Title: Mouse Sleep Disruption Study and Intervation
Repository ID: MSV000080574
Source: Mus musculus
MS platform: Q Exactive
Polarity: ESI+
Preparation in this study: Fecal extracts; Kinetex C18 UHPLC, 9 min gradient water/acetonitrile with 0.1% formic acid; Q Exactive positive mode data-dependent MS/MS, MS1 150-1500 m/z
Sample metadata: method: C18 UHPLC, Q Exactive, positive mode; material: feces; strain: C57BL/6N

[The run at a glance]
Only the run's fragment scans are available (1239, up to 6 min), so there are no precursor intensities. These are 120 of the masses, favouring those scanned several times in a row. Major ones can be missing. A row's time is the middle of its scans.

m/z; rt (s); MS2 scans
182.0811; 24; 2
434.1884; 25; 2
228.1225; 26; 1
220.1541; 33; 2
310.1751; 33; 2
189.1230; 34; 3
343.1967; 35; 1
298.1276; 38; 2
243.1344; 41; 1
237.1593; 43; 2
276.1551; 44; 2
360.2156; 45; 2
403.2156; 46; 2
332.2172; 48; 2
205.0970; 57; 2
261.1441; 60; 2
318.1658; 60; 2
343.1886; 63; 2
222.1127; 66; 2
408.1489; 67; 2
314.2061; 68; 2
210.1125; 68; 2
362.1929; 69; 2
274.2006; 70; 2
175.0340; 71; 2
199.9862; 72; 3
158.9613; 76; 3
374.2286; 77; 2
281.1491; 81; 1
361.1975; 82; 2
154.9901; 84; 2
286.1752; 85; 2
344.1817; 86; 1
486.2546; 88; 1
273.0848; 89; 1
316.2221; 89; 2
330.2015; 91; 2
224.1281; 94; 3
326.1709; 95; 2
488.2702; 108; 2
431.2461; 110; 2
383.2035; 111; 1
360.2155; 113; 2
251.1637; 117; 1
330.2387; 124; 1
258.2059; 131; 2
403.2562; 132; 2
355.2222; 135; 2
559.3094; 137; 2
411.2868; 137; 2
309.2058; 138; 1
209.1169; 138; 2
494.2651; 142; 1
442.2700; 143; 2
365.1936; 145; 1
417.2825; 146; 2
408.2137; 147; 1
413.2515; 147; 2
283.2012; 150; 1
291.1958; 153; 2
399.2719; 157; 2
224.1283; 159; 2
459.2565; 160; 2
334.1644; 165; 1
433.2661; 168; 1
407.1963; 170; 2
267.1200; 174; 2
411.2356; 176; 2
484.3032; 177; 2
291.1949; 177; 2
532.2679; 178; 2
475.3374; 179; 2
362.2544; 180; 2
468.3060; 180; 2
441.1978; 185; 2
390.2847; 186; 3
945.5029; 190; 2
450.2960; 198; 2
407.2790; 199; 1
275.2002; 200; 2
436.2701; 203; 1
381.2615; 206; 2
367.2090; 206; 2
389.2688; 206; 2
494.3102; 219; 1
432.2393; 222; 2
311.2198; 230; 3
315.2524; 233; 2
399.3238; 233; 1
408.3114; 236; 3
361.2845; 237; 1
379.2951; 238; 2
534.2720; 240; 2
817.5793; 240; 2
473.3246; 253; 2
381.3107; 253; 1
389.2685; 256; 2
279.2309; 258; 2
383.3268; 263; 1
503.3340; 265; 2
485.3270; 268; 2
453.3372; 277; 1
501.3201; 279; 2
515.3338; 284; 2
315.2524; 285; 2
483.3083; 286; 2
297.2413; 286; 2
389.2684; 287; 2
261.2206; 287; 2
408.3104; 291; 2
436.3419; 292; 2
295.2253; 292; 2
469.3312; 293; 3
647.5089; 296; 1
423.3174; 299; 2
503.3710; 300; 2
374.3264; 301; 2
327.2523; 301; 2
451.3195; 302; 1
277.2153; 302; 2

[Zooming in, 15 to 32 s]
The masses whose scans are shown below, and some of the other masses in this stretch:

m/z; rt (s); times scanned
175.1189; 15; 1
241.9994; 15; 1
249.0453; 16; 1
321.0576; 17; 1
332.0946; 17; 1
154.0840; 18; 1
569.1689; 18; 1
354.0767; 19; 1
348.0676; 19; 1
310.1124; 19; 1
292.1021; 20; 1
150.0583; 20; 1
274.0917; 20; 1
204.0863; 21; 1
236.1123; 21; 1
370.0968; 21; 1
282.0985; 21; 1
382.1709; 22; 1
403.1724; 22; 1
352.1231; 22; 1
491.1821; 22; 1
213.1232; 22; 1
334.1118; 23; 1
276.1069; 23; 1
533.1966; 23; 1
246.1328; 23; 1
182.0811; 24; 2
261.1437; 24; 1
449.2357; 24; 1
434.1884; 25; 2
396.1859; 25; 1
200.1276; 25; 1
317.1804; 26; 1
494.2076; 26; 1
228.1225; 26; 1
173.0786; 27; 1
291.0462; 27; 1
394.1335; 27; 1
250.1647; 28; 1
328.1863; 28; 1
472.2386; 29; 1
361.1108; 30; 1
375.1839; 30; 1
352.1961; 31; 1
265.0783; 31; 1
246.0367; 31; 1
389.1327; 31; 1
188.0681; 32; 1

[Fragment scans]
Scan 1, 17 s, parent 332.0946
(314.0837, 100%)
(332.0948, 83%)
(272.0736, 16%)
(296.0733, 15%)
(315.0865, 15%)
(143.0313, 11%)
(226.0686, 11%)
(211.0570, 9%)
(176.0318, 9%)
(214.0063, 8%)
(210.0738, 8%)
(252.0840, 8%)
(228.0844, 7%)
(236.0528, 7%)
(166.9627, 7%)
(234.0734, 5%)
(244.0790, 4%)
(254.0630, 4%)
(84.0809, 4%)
Tentative: N-acetylneuraminate (C11H19NO9, [M+Na]+), CC(O)=NC1C(O)CC(O)(C(=O)O)OC1C(O)C(O)CO, or a close isomer.
Assigned peaks: 143.0313: C4H8NaO4+ | 210.0738: C8H13NNaO4+ | 211.0570: C8H12NaO5+ | 226.0686: C8H13NNaO5+ | 228.0844: C8H15NNaO5+ | 244.0790: C8H15NNaO6+ | 252.0840: C10H15NNaO5+ | 254.0630: C9H13NNaO6+ | 272.0736: C9H15NNaO7+ | 314.0837: C11H17NNaO8+ | 332.0948: precursor

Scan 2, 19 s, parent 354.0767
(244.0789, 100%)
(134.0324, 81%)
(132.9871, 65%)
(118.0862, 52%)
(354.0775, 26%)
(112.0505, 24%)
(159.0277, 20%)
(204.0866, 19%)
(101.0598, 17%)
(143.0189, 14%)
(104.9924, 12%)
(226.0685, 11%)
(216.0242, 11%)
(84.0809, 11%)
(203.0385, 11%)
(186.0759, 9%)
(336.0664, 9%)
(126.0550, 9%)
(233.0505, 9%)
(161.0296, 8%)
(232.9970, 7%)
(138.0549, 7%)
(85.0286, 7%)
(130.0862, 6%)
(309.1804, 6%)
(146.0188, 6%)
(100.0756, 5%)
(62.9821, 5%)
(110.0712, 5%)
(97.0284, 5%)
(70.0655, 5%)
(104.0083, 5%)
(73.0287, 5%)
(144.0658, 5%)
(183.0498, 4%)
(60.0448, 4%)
Elutes with scan 1, and together they fit one molecule, C11H19NO9, as [M+Na]+ there and [M+2Na-H]+ here. From this scan alone: Ranked ion formulas (unconfirmed): C10H16N3O11+, score 0.30. Low-mass fragments fit 118.0862 C5H12NO2+, 85.0286 C4H5O2+, 84.0809 C5H10N+.

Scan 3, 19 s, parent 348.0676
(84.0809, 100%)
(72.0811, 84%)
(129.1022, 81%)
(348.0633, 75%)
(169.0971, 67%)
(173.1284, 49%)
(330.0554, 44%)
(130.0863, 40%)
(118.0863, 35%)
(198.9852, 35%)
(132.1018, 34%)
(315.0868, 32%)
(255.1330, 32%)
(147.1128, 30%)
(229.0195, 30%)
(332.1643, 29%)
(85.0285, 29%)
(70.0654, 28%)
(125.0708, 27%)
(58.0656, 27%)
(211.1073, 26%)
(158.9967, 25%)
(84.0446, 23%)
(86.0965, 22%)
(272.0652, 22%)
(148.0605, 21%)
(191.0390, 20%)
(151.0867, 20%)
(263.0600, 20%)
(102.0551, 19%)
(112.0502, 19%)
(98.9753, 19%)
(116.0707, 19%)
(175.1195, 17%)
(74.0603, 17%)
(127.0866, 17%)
Elutes with scan 1, and together they fit one molecule, C11H19NO9, as [M+Na]+ there and [M+K]+ here. From this scan alone: Ranked ion formulas (unconfirmed): C12H18N3O5S2+, score 0.23. Low-mass fragments fit 118.0863 C5H12NO2+, 116.0707 C5H10NO2+, 112.0502 C4H6N3O+, 102.0551 C4H8NO2+, 86.0965 C5H12N+, 85.0285 C4H5O2+, 84.0809 C5H10N+, 84.0446 C4H6NO+, 74.0603 C3H8NO+, 72.0811 C4H10N+, 70.0654 C4H8N+, 58.0656 C3H8N+.

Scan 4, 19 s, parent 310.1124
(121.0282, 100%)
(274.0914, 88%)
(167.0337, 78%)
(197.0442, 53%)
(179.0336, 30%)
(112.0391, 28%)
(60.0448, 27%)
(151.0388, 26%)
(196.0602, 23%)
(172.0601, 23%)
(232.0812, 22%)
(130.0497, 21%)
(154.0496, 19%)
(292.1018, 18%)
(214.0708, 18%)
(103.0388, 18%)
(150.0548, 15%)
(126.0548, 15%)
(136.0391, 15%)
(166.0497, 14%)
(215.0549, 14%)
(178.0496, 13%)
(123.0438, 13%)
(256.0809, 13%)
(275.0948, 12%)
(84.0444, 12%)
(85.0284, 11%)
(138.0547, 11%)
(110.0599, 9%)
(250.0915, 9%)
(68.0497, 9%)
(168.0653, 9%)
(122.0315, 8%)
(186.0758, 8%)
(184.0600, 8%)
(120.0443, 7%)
Appears at about the same time as scan 1, and the two masses fit one molecule, C11H19NO9, as [M+Na]+ there and [M+H]+ here. N-acetylneuraminate, C11H19NO9, [M+H]+, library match (level 2). SMILES CC(O)=NC1C(O)CC(O)(C(=O)O)OC1C(O)C(O)CO The spectrum does not separate it from Aceneuramic acid (CC(=O)NC(C(O)CC(=O)C(=O)O)C(O)C(O)C(O)CO).
Assigned peaks: 60.0448: C2H6NO+ | 68.0497: C4H6N+ | 84.0444: C4H6NO+ | 85.0284: C4H5O2+ | 103.0388: C4H7O3+ | 110.0599: C6H8NO+ | 112.0391: C5H6NO2+ | 120.0443: C7H6NO+ | 121.0282: C7H5O2+ | 123.0438: C7H7O2+ | 126.0548: C6H8NO2+ | 130.0497: C5H8NO3+ | 136.0391: C7H6NO2+ | 138.0547: C7H8NO2+ | 150.0548: C8H8NO2+ | 151.0388: C8H7O3+ | 154.0496: C7H8NO3+ | 166.0497: C8H8NO3+ | 167.0337: C8H7O4+ | 168.0653: C8H10NO3+ | 172.0601: C7H10NO4+ | 178.0496: C9H8NO3+ | 179.0336: C9H7O4+ | 184.0600: C8H10NO4+ | 186.0758: C8H12NO4+ | 196.0602: C9H10NO4+ | 197.0442: C9H9O5+ | 214.0708: C9H12NO5+ | 215.0549: C9H11O6+ | 232.0812: C9H14NO6+ | 250.0915: C9H16NO7+ | 256.0809: C11H14NO6+ | 274.0914: C11H16NO7+ | 292.1018: C11H18NO8+

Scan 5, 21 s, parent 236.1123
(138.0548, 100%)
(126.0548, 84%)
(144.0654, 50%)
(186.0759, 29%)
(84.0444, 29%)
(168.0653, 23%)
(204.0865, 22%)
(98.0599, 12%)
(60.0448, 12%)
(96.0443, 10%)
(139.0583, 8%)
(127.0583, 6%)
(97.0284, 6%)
[M+H]+ of C9H17NO6; probably Methyl 2-acetamido-2-deoxy-glucopyranoside, COC1OC(CO)C(O)C(O)C1NC(C)=O or a near isomer. (p = 0.83).
Assigned peaks: 60.0448: C2H6NO+ | 84.0444: C4H6NO+ | 96.0443: C5H6NO+ | 97.0284: C5H5O2+ | 98.0599: C5H8NO+ | 126.0548: C6H8NO2+ | 138.0548: C7H8NO2+ | 144.0654: C6H10NO3+ | 168.0653: C8H10NO3+ | 186.0759: C8H12NO4+ | 204.0865: C8H14NO5+
Ranked candidates for C9H17NO6 [M+H]+: 0.29 Methyl 2-acetamido-2-deoxy-glucopyranoside, COC1OC(CO)C(O)C(O)C1NC(C)=O | 0.04 COC1OC(CO)C(O)C(NC(C)=O)C1O | 0.03 COC1OC(C(O)CO)C(O)C1NC(C)=O | 0.64 something else

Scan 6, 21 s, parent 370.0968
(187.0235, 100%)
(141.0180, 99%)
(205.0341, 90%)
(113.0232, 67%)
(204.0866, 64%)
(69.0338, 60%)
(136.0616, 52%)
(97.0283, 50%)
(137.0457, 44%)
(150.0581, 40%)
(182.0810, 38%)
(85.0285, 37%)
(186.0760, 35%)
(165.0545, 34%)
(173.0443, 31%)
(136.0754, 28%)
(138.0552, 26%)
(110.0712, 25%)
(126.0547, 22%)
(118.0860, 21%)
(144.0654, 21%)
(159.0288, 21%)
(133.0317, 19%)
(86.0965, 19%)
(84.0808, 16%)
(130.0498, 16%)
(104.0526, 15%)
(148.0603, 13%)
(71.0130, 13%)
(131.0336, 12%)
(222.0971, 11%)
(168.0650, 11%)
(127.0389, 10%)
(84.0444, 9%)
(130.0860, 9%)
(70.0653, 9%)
Low-mass fragments fit 144.0654 C6H10NO3+, 138.0552 C7H8NO2+, 130.0498 C5H8NO3+, 118.0860 C5H12NO2+, 113.0232 C5H5O3+, 86.0965 C5H12N+, 85.0285 C4H5O2+, 84.0808 C5H10N+, 84.0444 C4H6NO+, 71.0130 C3H3O2+, 70.0653 C4H8N+, 69.0338 C4H5O+.

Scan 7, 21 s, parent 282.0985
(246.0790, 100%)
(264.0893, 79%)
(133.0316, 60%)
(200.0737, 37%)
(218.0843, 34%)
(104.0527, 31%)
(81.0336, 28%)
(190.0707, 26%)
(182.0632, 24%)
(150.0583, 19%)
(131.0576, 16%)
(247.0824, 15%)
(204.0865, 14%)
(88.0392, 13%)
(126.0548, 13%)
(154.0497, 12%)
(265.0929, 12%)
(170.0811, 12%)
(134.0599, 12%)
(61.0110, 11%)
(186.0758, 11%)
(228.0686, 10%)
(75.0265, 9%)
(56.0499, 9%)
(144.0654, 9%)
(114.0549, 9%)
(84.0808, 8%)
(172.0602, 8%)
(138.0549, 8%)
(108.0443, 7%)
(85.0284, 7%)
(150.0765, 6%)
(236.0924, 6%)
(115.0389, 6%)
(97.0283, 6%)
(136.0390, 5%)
C10H20NO6S+; most likely C10H19NO6S as [M+H]+. No structure assigned. (p = 0.85).
Assigned peaks: 56.0499: C3H6N+ | 61.0110: C2H5S+ | 75.0265: C3H7S+ | 81.0336: C5H5O+ | 84.0808: C5H10N+ | 85.0284: C4H5O2+ | 88.0392: C3H6NO2+ | 97.0283: C5H5O2+ | 104.0527: C4H10NS+ | 108.0443: C6H6NO+ | 114.0549: C5H8NO2+ | 115.0389: C5H7O3+ | 126.0548: C6H8NO2+ | 133.0316: C5H9O2S+ | 134.0599: C8H8NO+ | 136.0390: C7H6NO2+ | 138.0549: C7H8NO2+ | 144.0654: C6H10NO3+ | 150.0583: C5H12NO2S+ | 150.0765: C5H12NO4+ | 154.0497: C7H8NO3+ | 170.0811: C8H12NO3+ | 172.0602: C7H10NO4+ | 182.0632: C9H12NOS+ | 186.0758: C8H12NO4+ | 190.0707: C7H12NO5+ | 200.0737: C9H14NO2S+ | 204.0865: C8H14NO5+ | 218.0843: C9H16NO3S+ | 228.0686: C10H14NO3S+ | 246.0790: C10H16NO4S+ | 264.0893: C10H18NO5S+
Ranked candidates for C10H19NO6S [M+H]+: 0.12 CSCCC(NCC(=O)C(O)C(O)CO)C(=O)O | 0.88 something else

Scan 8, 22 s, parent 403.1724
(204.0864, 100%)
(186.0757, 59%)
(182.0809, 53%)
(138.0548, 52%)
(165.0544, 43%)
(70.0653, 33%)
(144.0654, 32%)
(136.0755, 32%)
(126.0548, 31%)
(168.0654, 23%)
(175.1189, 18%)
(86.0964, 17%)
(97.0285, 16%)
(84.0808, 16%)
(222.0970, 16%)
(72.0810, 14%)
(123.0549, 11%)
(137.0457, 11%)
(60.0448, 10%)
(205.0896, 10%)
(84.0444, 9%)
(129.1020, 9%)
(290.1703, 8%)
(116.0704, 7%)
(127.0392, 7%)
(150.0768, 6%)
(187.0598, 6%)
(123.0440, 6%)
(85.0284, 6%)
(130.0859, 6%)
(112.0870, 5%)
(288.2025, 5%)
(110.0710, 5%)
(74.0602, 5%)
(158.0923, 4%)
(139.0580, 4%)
Low-mass fragments fit 144.0654 C6H10NO3+, 127.0392 C6H7O3+, 116.0704 C5H10NO2+, 86.0964 C5H12N+, 85.0284 C4H5O2+, 84.0808 C5H10N+, 84.0444 C4H6NO+, 72.0810 C4H10N+, 70.0653 C4H8N+, 60.0448 C2H6NO+.

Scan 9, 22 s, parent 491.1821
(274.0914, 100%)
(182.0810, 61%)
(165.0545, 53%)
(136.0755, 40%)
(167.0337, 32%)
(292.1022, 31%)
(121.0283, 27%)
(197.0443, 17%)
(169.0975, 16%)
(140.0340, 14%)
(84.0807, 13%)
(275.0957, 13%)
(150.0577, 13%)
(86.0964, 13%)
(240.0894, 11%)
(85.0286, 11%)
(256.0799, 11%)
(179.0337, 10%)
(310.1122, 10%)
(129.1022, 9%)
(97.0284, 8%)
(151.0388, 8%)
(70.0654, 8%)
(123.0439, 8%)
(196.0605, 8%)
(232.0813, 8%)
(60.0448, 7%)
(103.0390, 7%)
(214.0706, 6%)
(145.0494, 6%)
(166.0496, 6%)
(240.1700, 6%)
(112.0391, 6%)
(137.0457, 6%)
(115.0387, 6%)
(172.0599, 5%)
Low-mass fragments fit 140.0340 C6H6NO3+, 115.0387 C5H7O3+, 112.0391 C5H6NO2+, 103.0390 C4H7O3+, 86.0964 C5H12N+, 85.0286 C4H5O2+, 84.0807 C5H10N+, 70.0654 C4H8N+, 60.0448 C2H6NO+.

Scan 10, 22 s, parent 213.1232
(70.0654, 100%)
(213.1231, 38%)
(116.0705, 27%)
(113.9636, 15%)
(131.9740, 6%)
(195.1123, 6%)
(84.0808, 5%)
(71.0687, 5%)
[M+H]+ of C10H16N2O3; probably Pro-Pro, O=C(O)C1CCCN1C(=O)C1CCCN1 or a near isomer. (p = 0.72).
Assigned peaks: 70.0654: C4H8N+ | 84.0808: C5H10N+ | 116.0705: C5H10NO2+ | 195.1123: C10H15N2O2+ | 213.1231: precursor

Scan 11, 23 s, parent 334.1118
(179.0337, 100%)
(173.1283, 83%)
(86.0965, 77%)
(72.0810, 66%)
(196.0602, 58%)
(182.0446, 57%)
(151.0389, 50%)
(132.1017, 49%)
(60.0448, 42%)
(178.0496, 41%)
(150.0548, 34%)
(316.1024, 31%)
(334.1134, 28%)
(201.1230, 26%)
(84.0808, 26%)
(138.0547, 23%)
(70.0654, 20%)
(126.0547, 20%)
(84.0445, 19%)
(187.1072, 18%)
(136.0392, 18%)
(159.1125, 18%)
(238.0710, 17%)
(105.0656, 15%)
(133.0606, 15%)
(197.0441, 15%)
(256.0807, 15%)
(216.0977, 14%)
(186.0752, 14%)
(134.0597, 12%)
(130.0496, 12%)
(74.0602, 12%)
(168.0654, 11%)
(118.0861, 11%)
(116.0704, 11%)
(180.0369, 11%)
C13H20NO9+; most likely C13H19NO9 as [M+H]+. No structure assigned. (p = 0.78).
Assigned peaks: 60.0448: C2H6NO+ | 70.0654: C4H8N+ | 72.0810: C4H10N+ | 74.0602: C3H8NO+ | 84.0445: C4H6NO+ | 84.0808: C5H10N+ | 86.0965: C5H12N+ | 116.0704: C5H10NO2+ | 118.0861: C5H12NO2+ | 126.0547: C6H8NO2+ | 130.0496: C5H8NO3+ | 132.1017: C6H14NO2+ | 134.0597: C8H8NO+ | 136.0392: C7H6NO2+ | 138.0547: C7H8NO2+ | 150.0548: C8H8NO2+ | 151.0389: C8H7O3+ | 168.0654: C8H10NO3+ | 178.0496: C9H8NO3+ | 179.0337: C9H7O4+ | 182.0446: C8H8NO4+ | 186.0752: C8H12NO4+ | 196.0602: C9H10NO4+ | 197.0441: C9H9O5+ | 238.0710: C11H12NO5+ | 256.0807: C11H14NO6+ | 316.1024: C13H18NO8+ | 334.1134: precursor
Ranked candidates: 0.10 5-N-Acetyl-9-O-acetyl-2-deoxy-2,3-didehydro-neuraminic acid, CC(=O)NC1C(O)C=C(C(=O)O)OC1C(O)C(O)COC(C)=O as [M+H]+ | 0.08 N-Acetyl-9-O-acetylneuraminic acid, CC(=O)NC1C(O)CC(O)(C(=O)O)OC1C(O)C(O)COC(C)=O as [M+H-H2O]+ | 0.06 CC(=O)NC1C(O)CC2(OC(C)=O)OC1C(C(O)CO)OC2=O as [M+H]+ | 0.76 something else

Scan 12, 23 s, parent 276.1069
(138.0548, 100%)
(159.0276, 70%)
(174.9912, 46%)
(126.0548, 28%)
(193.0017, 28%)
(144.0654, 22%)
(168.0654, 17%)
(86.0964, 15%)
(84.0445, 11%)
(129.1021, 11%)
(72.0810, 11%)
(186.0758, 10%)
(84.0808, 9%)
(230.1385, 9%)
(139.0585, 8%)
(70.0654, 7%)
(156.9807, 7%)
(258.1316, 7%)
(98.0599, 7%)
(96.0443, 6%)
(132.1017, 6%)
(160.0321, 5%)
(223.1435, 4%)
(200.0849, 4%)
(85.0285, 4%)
Tentatively N-Acetylmuramic Acid, CC(=O)NC1C(O)OC(CO)C(O)C1OC(C)C(=O)O (C11H19NO8, [M+H-H2O]+). (p = 0.69).
Assigned peaks: 70.0654: C4H8N+ | 72.0810: C4H10N+ | 84.0445: C4H6NO+ | 84.0808: C5H10N+ | 85.0285: C4H5O2+ | 86.0964: C5H12N+ | 96.0443: C5H6NO+ | 98.0599: C5H8NO+ | 126.0548: C6H8NO2+ | 132.1017: C6H14NO2+ | 138.0548: C7H8NO2+ | 144.0654: C6H10NO3+ | 168.0654: C8H10NO3+ | 186.0758: C8H12NO4+
Ranked candidates: 0.69 N-Acetylmuramic Acid, CC(=O)NC1C(O)OC(CO)C(O)C1OC(C)C(=O)O as [M+H-H2O]+ | 0.17 CC(O)=NC1C2OCC(O2)C(O)C1OC(C)C(=O)O as [M+H]+ | 0.14 something else

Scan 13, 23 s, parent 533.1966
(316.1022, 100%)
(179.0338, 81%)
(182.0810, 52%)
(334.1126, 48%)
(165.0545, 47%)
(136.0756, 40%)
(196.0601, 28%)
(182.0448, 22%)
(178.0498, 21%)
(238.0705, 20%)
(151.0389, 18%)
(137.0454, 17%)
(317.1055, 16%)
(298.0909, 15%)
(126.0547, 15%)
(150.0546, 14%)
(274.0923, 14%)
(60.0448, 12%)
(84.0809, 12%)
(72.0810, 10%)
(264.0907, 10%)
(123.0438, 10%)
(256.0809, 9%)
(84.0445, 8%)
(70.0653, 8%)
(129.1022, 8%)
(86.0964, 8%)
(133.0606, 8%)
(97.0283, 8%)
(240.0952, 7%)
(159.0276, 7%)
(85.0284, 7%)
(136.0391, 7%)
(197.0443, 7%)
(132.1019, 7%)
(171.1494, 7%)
Ranked ion formulas (unconfirmed): C22H33N2O13+, score 0.29. Low-mass fragments fit 171.1494 C9H19N2O+, 86.0964 C5H12N+, 85.0284 C4H5O2+, 84.0809 C5H10N+, 84.0445 C4H6NO+, 72.0810 C4H10N+, 70.0653 C4H8N+, 60.0448 C2H6NO+.

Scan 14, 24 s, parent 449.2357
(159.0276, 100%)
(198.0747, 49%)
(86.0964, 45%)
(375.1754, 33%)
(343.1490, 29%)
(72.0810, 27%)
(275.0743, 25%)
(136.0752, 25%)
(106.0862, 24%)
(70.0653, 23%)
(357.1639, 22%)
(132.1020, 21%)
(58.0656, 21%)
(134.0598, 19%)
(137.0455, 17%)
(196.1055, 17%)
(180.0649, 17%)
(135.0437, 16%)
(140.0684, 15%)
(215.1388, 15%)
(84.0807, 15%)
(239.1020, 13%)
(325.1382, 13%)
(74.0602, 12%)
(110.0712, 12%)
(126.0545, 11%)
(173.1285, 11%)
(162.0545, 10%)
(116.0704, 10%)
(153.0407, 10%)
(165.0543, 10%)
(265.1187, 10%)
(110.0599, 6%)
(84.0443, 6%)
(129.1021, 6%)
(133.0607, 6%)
Low-mass fragments fit 116.0704 C5H10NO2+, 106.0862 C4H12NO2+, 86.0964 C5H12N+, 84.0807 C5H10N+, 84.0443 C4H6NO+, 74.0602 C3H8NO+, 72.0810 C4H10N+, 70.0653 C4H8N+, 58.0656 C3H8N+.

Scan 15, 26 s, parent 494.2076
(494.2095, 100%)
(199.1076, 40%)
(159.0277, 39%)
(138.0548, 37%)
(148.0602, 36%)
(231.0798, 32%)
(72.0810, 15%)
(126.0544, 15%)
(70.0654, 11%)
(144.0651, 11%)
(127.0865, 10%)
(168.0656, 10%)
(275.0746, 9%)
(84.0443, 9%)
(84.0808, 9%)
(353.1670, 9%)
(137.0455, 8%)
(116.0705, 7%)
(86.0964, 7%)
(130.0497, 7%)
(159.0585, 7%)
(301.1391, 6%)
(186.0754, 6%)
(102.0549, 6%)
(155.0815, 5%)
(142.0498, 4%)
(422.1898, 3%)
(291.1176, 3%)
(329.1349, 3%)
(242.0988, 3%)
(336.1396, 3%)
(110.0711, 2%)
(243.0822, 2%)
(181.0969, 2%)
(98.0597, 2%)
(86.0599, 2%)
Low-mass fragments fit 144.0651 C6H10NO3+, 142.0498 C6H8NO3+, 130.0497 C5H8NO3+, 116.0705 C5H10NO2+, 102.0549 C4H8NO2+, 86.0964 C5H12N+, 86.0599 C4H8NO+, 84.0808 C5H10N+, 84.0443 C4H6NO+, 72.0810 C4H10N+, 70.0654 C4H8N+.

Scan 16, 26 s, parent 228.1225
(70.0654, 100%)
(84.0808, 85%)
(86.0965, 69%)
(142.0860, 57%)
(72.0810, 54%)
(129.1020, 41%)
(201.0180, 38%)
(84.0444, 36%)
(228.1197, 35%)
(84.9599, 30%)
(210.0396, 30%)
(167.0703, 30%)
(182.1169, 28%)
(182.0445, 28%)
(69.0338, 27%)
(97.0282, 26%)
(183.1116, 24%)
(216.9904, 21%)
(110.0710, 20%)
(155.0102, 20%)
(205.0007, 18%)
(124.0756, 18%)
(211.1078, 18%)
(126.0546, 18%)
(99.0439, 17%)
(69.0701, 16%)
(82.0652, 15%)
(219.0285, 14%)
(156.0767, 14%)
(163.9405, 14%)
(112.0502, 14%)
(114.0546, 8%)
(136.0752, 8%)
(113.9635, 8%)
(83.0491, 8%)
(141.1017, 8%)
C11H18NO4+; most likely C11H17NO4 as [M+H]+. No structure assigned. (p = 0.74).
Assigned peaks: 69.0338: C4H5O+ | 69.0701: C5H9+ | 70.0654: C4H8N+ | 72.0810: C4H10N+ | 82.0652: C5H8N+ | 83.0491: C5H7O+ | 84.0444: C4H6NO+ | 84.0808: C5H10N+ | 86.0965: C5H12N+ | 97.0282: C5H5O2+ | 99.0439: C5H7O2+ | 114.0546: C5H8NO2+ | 124.0756: C7H10NO+ | 126.0546: C6H8NO2+ | 136.0752: C8H10NO+ | 142.0860: C7H12NO2+ | 167.0703: C9H11O3+ | 182.1169: C10H16NO2+
Ranked candidates for C11H17NO4 [M+H]+: 0.12 CCC(C)C(NC(=O)C=CC(C)=O)C(=O)O (in silico) | 0.03 CC(=O)C=CC(=O)NC(CC(C)C)C(=O)O (in silico) | 0.85 something else

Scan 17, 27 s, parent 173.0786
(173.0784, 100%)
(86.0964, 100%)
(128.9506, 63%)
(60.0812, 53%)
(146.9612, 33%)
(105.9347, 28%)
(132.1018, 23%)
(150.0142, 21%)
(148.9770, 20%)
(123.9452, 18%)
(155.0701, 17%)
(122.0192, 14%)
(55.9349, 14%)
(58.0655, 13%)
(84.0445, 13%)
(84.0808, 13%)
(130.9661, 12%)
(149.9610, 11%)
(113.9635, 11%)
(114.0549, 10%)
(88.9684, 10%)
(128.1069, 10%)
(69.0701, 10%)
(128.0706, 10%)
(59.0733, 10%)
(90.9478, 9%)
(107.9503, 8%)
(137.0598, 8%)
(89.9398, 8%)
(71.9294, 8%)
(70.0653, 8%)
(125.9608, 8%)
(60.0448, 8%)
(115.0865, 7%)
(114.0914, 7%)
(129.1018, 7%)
Likely inorganic or metal-containing ion. A better scan would help confirm this. (p = 0.77)

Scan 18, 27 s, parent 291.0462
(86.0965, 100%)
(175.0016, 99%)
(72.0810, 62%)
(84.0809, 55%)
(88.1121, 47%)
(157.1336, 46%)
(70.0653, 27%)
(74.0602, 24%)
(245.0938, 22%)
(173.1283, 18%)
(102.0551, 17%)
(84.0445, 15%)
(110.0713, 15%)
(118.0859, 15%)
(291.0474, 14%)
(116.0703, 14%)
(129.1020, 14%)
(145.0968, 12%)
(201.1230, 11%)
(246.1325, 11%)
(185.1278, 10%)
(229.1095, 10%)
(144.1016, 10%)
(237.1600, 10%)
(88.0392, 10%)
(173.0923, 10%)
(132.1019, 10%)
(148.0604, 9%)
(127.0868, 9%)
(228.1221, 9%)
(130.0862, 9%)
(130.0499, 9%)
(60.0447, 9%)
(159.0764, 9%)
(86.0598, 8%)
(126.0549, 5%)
Low-mass fragments fit 130.0499 C5H8NO3+, 102.0551 C4H8NO2+, 88.1121 C5H14N+, 88.0392 C3H6NO2+, 86.0965 C5H12N+, 86.0598 C4H8NO+, 84.0809 C5H10N+, 84.0445 C4H6NO+, 74.0602 C3H8NO+, 72.0810 C4H10N+, 70.0653 C4H8N+, 60.0447 C2H6NO+.

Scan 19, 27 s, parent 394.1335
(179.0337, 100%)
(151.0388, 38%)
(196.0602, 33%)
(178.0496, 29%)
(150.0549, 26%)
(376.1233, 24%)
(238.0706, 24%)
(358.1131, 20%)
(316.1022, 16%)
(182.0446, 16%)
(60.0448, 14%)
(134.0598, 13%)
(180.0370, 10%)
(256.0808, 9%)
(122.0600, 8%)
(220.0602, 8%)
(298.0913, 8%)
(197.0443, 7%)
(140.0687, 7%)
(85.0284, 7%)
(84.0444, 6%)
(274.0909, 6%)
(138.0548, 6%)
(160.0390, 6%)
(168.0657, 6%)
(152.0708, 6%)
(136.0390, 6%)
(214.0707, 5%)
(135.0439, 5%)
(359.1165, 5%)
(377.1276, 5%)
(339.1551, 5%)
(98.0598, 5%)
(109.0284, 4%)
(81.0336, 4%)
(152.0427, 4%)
Tentatively CC(=O)NC1C(O)CC(O)(C(=O)O)OC1C(OC(C)=O)C(O)COC(C)=O or a related isomer (C15H23NO11, [M+H]+). (p = 0.51).
Assigned peaks: 60.0448: C2H6NO+ | 81.0336: C5H5O+ | 84.0444: C4H6NO+ | 85.0284: C4H5O2+ | 98.0598: C5H8NO+ | 109.0284: C6H5O2+ | 122.0600: C7H8NO+ | 134.0598: C8H8NO+ | 135.0439: C8H7O2+ | 136.0390: C7H6NO2+ | 138.0548: C7H8NO2+ | 150.0549: C8H8NO2+ | 151.0388: C8H7O3+ | 152.0708: C8H10NO2+ | 160.0390: C9H6NO2+ | 168.0657: C8H10NO3+ | 178.0496: C9H8NO3+ | 179.0337: C9H7O4+ | 182.0446: C8H8NO4+ | 196.0602: C9H10NO4+ | 197.0443: C9H9O5+ | 214.0707: C9H12NO5+ | 256.0808: C11H14NO6+ | 274.0909: C11H16NO7+ | 298.0913: C13H16NO7+ | 316.1022: C13H18NO8+ | 358.1131: C15H20NO9+ | 376.1233: C15H22NO10+
Ranked candidates for C15H23NO11 [M+H]+: 0.37 CC(=O)NC1C(O)CC(O)(C(=O)O)OC1C(OC(C)=O)C(O)COC(C)=O | 0.14 CC(=O)NC1C(O)CC(O)(C(=O)O)OC1C(O)C(COC(C)=O)OC(C)=O | 0.06 CC(=O)NC(C(O)CC(=O)C(=O)O)C(O)C(OC(C)=O)C(O)COC(C)=O | 0.04 CC(=O)NC(C(O)CC(=O)C(=O)O)C(O)C(O)C(COC(C)=O)OC(C)=O | 0.39 something else

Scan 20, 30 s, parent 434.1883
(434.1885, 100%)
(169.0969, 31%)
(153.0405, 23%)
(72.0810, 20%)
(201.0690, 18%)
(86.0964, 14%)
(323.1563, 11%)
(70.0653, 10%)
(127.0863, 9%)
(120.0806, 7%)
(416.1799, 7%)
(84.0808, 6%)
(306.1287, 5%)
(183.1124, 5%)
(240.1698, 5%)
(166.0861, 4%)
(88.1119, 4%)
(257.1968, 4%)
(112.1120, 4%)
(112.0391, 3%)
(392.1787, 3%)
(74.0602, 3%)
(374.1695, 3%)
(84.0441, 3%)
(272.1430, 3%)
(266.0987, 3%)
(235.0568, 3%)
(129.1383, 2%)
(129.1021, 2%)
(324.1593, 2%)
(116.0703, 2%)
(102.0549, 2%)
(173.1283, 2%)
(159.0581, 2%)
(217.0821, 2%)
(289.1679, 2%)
C17H32N5O4S2+; most likely C17H31N5O4S2 as [M+H]+. No structure assigned. A better scan would help confirm this. (p = 0.81).
Assigned peaks: 70.0653: C4H8N+ | 72.0810: C4H10N+ | 74.0602: C3H8NO+ | 84.0441: C4H6NO+ | 84.0808: C5H10N+ | 86.0964: C5H12N+ | 88.1119: C5H14N+ | 102.0549: C4H8NO2+ | 112.0391: C5H6NO2+ | 112.1120: C7H14N+ | 116.0703: C5H10NO2+ | 120.0806: C8H10N+ | 127.0863: C6H11N2O+ | 129.1021: C6H13N2O+ | 129.1383: C7H17N2+ | 159.0581: C6H11N2OS+ | 166.0861: C9H12NO2+ | 169.0969: C8H13N2O2+ | 173.1283: C8H17N2O2+ | 183.1124: C9H15N2O2+ | 217.0821: C9H17N2S2+ | 240.1698: C12H22N3O2+ | 257.1968: C12H25N4O2+ | 266.0987: C9H20N3O2S2+ | 272.1430: C12H22N3O2S+ | 289.1679: C12H25N4O2S+ | 323.1563: C12H27N4O2S2+ | 392.1787: C15H30N5O3S2+ | 416.1799: C17H30N5O3S2+ | 434.1885: precursor

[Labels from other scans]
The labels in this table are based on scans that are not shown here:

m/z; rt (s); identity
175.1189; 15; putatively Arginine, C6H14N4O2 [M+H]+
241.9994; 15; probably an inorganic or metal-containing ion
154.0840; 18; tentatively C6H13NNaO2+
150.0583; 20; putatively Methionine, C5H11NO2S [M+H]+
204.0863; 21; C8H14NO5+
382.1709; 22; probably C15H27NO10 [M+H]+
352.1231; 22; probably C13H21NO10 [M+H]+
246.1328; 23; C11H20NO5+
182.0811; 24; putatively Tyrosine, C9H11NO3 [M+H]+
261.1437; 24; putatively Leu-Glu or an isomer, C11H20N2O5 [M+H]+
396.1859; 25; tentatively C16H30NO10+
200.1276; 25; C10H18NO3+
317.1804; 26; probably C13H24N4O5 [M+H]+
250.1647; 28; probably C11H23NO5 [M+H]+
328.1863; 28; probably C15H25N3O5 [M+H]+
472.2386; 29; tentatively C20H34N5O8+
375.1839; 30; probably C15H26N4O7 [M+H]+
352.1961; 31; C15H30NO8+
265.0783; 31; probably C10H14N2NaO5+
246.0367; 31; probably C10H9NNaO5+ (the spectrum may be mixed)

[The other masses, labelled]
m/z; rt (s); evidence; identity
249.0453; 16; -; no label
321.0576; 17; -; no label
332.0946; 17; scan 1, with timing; probably [M+Na]+ of the molecule that gives 310.1124 (putatively N-acetylneuraminate or an isomer)
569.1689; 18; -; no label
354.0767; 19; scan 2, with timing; probably [M+2Na-H]+ of the molecule that gives 310.1124 (putatively N-acetylneuraminate or an isomer)
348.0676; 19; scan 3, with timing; probably [M+K]+ of the molecule that gives 310.1124 (putatively N-acetylneuraminate or an isomer)
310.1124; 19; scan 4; putatively N-acetylneuraminate or an isomer, C11H19NO9 [M+H]+
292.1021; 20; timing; probably [M+H-H2O]+ of the molecule that gives 310.1124 (putatively N-acetylneuraminate or an isomer)
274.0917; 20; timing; probably [M+H-2H2O]+ of the molecule that gives 310.1124 (putatively N-acetylneuraminate or an isomer)
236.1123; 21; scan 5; likely Methyl 2-acetamido-2-deoxy-glucopyranoside or an isomer, C9H17NO6 [M+H]+
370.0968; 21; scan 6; no label
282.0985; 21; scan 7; probably C10H19NO6S [M+H]+
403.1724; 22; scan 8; no label
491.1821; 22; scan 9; no label
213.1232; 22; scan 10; likely Pro-Pro or an isomer, C10H16N2O3 [M+H]+
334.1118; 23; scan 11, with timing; probably [M+H-H2O]+ of the molecule that gives 352.1231 (C13H21NO10)
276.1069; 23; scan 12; tentatively N-Acetylmuramic Acid, C11H19NO8 [M+H-H2O]+
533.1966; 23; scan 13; no label
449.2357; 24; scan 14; no label
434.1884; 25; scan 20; probably C17H31N5O4S2 [M+H]+
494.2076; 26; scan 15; no label
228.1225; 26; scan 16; probably C11H17NO4 [M+H]+
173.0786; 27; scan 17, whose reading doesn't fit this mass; no label
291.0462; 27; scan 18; no label
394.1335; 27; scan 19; tentatively CC(=O)NC1C(O)CC(O)(C(=O)O)OC1C(OC(C)=O)C(O)COC(C)=O or an isomer, C15H23NO11 [M+H]+
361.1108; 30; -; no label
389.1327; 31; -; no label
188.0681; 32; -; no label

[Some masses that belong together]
- At 19 s, 6 masses probably come from one molecule, putatively N-acetylneuraminate or an isomer (C11H19NO9): 310.1124 [M+H]+, 332.0946 [M+Na]+, 348.0676 [M+K]+, 292.1021 [M+H-H2O]+, 274.0917 [M+H-2H2O]+ and 354.0767 [M+2Na-H]+.
- At 22 s, 2 masses probably come from one molecule, C13H21NO10: 352.1231 [M+H]+ and 334.1118 [M+H-H2O]+.